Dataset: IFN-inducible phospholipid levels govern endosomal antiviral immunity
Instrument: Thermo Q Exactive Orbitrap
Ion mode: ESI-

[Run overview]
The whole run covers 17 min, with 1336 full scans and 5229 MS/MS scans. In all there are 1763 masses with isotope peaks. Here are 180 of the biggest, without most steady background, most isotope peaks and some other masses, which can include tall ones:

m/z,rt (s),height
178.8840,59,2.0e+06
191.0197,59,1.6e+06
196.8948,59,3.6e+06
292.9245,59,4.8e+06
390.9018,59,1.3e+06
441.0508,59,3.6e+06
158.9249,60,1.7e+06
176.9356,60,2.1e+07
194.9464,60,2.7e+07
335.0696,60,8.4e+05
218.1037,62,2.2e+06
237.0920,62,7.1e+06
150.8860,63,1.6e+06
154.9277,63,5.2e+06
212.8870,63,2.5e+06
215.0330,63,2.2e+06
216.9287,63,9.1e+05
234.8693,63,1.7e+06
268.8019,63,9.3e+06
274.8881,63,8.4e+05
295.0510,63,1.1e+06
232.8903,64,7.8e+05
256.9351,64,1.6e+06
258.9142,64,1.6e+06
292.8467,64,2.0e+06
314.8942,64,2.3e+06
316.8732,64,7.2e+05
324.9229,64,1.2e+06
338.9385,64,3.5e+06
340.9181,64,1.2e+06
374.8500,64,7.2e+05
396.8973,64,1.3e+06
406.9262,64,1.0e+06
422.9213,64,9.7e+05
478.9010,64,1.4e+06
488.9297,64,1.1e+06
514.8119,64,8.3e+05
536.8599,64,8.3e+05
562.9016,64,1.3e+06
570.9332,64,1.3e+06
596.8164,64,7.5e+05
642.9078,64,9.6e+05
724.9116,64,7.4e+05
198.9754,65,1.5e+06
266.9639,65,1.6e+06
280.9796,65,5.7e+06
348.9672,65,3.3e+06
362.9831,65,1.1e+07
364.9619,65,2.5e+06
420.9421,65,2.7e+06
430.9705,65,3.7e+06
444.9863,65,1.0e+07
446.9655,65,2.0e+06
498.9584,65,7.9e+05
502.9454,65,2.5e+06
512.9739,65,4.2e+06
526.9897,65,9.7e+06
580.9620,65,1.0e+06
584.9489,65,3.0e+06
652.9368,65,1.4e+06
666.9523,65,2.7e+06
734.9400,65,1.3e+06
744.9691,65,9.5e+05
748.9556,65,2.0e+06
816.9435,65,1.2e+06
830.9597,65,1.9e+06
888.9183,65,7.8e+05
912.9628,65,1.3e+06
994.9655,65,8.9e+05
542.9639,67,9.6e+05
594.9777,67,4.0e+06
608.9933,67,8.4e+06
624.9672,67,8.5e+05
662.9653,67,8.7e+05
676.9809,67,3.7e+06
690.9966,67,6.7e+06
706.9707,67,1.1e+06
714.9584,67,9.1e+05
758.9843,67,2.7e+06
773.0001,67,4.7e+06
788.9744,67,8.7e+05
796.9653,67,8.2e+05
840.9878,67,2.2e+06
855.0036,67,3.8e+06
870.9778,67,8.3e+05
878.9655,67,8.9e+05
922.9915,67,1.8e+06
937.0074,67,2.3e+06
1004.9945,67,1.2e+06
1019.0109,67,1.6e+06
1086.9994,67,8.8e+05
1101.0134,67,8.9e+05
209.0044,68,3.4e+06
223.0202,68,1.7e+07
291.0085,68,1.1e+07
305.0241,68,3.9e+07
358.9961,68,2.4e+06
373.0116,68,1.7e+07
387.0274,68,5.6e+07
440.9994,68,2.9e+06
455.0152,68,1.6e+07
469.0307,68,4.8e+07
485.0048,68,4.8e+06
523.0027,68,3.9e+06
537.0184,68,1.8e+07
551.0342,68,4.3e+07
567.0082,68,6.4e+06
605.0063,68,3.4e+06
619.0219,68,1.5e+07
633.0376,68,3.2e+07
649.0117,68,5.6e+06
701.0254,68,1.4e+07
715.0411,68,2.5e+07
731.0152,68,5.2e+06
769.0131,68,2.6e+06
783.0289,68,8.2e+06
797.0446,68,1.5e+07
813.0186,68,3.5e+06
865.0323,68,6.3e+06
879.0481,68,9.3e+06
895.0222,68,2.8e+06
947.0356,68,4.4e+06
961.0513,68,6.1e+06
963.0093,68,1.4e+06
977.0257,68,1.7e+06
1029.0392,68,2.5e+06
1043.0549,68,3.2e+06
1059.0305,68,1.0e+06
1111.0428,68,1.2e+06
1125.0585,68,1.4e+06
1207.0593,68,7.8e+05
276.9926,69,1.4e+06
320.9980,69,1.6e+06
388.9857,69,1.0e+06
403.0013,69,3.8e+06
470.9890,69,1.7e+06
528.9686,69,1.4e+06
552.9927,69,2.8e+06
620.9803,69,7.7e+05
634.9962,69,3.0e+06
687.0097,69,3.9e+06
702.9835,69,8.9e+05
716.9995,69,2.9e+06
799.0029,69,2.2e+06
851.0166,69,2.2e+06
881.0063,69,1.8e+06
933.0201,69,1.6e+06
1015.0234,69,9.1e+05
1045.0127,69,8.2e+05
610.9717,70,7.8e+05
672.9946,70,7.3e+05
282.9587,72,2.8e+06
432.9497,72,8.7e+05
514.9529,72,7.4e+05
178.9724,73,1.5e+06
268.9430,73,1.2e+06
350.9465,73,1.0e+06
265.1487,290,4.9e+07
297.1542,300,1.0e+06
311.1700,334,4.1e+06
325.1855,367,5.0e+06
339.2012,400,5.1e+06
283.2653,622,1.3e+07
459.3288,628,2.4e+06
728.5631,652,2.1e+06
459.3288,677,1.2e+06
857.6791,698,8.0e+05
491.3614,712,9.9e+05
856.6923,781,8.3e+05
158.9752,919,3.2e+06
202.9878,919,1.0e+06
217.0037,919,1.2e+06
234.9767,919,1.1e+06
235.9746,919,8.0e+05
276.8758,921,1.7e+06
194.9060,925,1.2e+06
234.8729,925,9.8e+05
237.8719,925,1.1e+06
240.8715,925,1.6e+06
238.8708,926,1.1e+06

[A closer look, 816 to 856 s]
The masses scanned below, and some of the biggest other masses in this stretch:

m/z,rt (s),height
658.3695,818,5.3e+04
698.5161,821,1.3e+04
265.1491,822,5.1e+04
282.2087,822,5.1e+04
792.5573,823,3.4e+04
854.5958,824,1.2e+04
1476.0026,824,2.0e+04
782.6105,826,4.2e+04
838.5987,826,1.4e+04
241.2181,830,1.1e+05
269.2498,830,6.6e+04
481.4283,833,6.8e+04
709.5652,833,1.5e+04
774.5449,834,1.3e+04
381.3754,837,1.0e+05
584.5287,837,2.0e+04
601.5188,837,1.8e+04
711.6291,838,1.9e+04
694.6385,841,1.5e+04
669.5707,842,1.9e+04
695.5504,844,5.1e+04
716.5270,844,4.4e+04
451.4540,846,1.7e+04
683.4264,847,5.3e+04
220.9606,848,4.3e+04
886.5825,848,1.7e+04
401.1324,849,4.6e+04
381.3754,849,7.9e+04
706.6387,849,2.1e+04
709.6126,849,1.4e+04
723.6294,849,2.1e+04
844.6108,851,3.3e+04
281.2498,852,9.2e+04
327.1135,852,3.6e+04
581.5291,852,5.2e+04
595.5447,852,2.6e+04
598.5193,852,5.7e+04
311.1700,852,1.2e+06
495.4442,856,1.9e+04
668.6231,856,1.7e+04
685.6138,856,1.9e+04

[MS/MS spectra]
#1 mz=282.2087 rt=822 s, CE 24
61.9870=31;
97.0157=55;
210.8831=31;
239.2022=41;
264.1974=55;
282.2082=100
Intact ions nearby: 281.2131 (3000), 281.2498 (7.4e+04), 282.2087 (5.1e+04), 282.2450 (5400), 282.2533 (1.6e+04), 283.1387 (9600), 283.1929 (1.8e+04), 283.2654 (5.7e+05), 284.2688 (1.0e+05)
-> Best ion formula, uncertain: C16H28NO3-.
Assigned peaks:
m/z 239.2022 C15H27O2-
m/z 264.1974 C16H26NO2-
m/z 282.2082 C16H28NO3- (precursor)

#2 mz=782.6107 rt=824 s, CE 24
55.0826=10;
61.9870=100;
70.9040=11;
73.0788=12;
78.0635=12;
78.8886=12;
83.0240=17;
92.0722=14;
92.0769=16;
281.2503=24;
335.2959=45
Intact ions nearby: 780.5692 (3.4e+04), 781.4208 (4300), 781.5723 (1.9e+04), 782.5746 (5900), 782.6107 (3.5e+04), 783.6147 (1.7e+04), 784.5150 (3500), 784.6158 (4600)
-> No confident match or formula.

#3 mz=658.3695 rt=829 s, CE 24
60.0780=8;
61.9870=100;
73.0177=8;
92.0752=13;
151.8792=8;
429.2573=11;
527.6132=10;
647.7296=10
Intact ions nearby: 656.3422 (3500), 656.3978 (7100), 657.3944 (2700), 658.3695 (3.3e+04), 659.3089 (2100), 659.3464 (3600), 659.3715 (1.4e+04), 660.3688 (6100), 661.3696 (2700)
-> Formula candidates: C33H57NO10P- 0.31.

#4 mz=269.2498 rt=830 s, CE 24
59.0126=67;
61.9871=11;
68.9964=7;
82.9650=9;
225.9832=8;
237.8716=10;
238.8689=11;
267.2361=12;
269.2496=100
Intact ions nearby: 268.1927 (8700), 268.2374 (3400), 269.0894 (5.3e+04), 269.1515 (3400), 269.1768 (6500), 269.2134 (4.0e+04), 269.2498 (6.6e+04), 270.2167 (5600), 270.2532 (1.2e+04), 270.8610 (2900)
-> Composition C17H33O2-; not identified further.
Assigned peaks:
m/z 59.0126 C2H3O2-
m/z 269.2496 C17H33O2- (precursor)

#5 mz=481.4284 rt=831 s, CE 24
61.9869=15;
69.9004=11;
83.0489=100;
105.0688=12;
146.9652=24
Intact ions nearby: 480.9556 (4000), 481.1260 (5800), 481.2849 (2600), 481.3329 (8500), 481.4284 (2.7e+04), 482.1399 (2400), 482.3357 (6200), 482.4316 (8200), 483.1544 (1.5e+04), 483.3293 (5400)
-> Formula candidates: C30H57O4- 0.37.

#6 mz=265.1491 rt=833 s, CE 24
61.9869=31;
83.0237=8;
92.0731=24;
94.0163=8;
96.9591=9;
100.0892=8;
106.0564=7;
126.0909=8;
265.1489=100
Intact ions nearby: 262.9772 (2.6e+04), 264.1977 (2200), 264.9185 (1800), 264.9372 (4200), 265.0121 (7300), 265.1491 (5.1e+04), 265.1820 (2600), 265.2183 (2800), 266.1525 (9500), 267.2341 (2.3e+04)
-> Composition C12H25O4S-; not identified further. This scan alone may not settle the call.

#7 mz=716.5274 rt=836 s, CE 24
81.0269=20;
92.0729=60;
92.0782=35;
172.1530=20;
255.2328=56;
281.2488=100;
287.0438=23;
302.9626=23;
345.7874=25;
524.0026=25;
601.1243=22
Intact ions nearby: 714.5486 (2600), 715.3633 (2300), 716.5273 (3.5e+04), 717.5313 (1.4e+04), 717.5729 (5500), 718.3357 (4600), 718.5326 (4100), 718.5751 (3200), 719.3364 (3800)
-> Best ion formula, uncertain: C39H75NO8P-.
Assigned peaks:
m/z 92.0729 C3H10NO2-
m/z 255.2328 C16H31O2-
m/z 281.2488 C18H33O2-

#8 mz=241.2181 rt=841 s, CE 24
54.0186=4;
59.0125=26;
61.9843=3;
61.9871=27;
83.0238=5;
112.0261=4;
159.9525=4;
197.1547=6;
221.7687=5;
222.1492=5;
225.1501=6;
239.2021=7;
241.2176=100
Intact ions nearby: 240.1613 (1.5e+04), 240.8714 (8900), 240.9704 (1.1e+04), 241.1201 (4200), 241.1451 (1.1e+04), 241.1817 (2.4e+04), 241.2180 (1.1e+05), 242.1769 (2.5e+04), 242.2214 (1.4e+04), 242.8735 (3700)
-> Unknown.

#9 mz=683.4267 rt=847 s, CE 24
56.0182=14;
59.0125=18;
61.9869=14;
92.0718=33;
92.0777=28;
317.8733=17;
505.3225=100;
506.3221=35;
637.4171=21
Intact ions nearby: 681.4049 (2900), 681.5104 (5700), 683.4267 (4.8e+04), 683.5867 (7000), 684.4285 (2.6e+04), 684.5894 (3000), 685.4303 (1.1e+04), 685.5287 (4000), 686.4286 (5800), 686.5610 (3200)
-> Unknown.

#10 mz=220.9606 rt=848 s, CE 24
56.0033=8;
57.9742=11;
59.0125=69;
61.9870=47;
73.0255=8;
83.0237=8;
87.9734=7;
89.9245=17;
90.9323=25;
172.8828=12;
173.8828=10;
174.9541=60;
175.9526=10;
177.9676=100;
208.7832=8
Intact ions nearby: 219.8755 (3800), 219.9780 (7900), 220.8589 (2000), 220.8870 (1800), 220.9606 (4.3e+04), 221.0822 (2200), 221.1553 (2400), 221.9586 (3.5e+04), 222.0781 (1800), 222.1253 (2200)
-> Likely inorganic or metal-containing ion.

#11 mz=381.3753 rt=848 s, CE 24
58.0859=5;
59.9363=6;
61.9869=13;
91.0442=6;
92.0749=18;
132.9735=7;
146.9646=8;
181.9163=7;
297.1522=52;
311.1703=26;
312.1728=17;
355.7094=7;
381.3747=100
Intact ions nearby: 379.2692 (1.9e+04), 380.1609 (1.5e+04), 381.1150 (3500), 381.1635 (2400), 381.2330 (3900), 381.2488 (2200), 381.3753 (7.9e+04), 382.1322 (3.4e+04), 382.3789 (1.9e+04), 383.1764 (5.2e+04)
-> Best ion formula, uncertain: C25H49O2-. Some main peaks are unassigned, so the spectrum may be mixed.

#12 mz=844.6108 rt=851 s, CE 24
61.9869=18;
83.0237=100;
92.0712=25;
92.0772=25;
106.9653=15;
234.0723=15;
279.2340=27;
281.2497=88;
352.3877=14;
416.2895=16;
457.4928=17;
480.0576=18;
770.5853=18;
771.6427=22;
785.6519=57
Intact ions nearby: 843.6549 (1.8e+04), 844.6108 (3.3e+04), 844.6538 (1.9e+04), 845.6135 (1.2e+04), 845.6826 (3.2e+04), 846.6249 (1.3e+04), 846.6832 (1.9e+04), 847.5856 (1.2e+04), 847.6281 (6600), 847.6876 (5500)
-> Composition C46H87NO10P-; not identified further.

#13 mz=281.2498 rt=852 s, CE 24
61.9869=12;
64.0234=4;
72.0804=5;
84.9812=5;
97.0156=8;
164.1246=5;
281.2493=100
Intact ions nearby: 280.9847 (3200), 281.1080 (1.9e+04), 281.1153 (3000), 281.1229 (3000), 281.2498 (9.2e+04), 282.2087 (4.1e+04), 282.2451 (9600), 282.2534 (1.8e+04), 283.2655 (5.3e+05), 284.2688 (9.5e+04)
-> Best ion formula, uncertain: C18H33O2-. This scan alone may not settle the call.

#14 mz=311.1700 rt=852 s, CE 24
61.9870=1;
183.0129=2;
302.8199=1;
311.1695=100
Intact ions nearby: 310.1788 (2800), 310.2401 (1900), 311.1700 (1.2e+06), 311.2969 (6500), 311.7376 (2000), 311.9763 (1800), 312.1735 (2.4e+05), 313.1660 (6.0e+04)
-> Composition C17H27O3S-; not identified further. This scan alone may not settle the call.
Assigned peaks:
m/z 183.0129 C8H7O3S-
m/z 311.1695 C17H27O3S- (precursor)

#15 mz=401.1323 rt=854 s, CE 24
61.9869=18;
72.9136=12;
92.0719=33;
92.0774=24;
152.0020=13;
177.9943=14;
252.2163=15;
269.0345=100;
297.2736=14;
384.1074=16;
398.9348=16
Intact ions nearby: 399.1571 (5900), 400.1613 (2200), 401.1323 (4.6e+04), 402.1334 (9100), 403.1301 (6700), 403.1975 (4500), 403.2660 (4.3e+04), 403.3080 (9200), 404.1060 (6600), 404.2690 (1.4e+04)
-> Precursor loses NH3 to 384.1074. Formula candidates: C17H26N2O5PS- 0.11.

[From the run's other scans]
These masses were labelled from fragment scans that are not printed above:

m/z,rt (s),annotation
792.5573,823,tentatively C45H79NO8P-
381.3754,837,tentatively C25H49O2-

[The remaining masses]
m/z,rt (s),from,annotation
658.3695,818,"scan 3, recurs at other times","no label (perhaps background, or a peak's tail)"
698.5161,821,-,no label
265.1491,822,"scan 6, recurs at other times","probably C12H25O4S- (perhaps background, or a peak's tail)"
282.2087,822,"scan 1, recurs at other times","tentatively C16H28NO3- (perhaps background, or a peak's tail)"
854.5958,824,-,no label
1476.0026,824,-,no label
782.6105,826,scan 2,no label
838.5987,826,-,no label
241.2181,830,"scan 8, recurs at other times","no label (perhaps background, or a peak's tail)"
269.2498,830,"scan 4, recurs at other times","C17H33O2- (perhaps background, or a peak's tail)"
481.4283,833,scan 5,no label
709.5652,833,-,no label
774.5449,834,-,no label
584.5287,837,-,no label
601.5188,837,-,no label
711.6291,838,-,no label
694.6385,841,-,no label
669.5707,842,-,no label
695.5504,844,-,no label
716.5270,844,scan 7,tentatively C39H75NO8P-
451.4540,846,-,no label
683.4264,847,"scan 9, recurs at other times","no label (perhaps background, or a peak's tail)"
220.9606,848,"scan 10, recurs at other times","probably an inorganic or metal-containing ion (perhaps background, or a peak's tail)"
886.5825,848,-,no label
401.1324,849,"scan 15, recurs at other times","no label (perhaps background, or a peak's tail)"
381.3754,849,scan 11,tentatively C25H49O2- (the spectrum may be mixed)
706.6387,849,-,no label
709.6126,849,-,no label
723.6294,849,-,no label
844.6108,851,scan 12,probably C46H87NO10P-
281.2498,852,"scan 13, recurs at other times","tentatively C18H33O2- (perhaps background, or a peak's tail)"
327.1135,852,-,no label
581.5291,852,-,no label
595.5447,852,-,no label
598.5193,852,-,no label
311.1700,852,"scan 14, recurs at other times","probably C17H27O3S- (perhaps background, or a peak's tail)"
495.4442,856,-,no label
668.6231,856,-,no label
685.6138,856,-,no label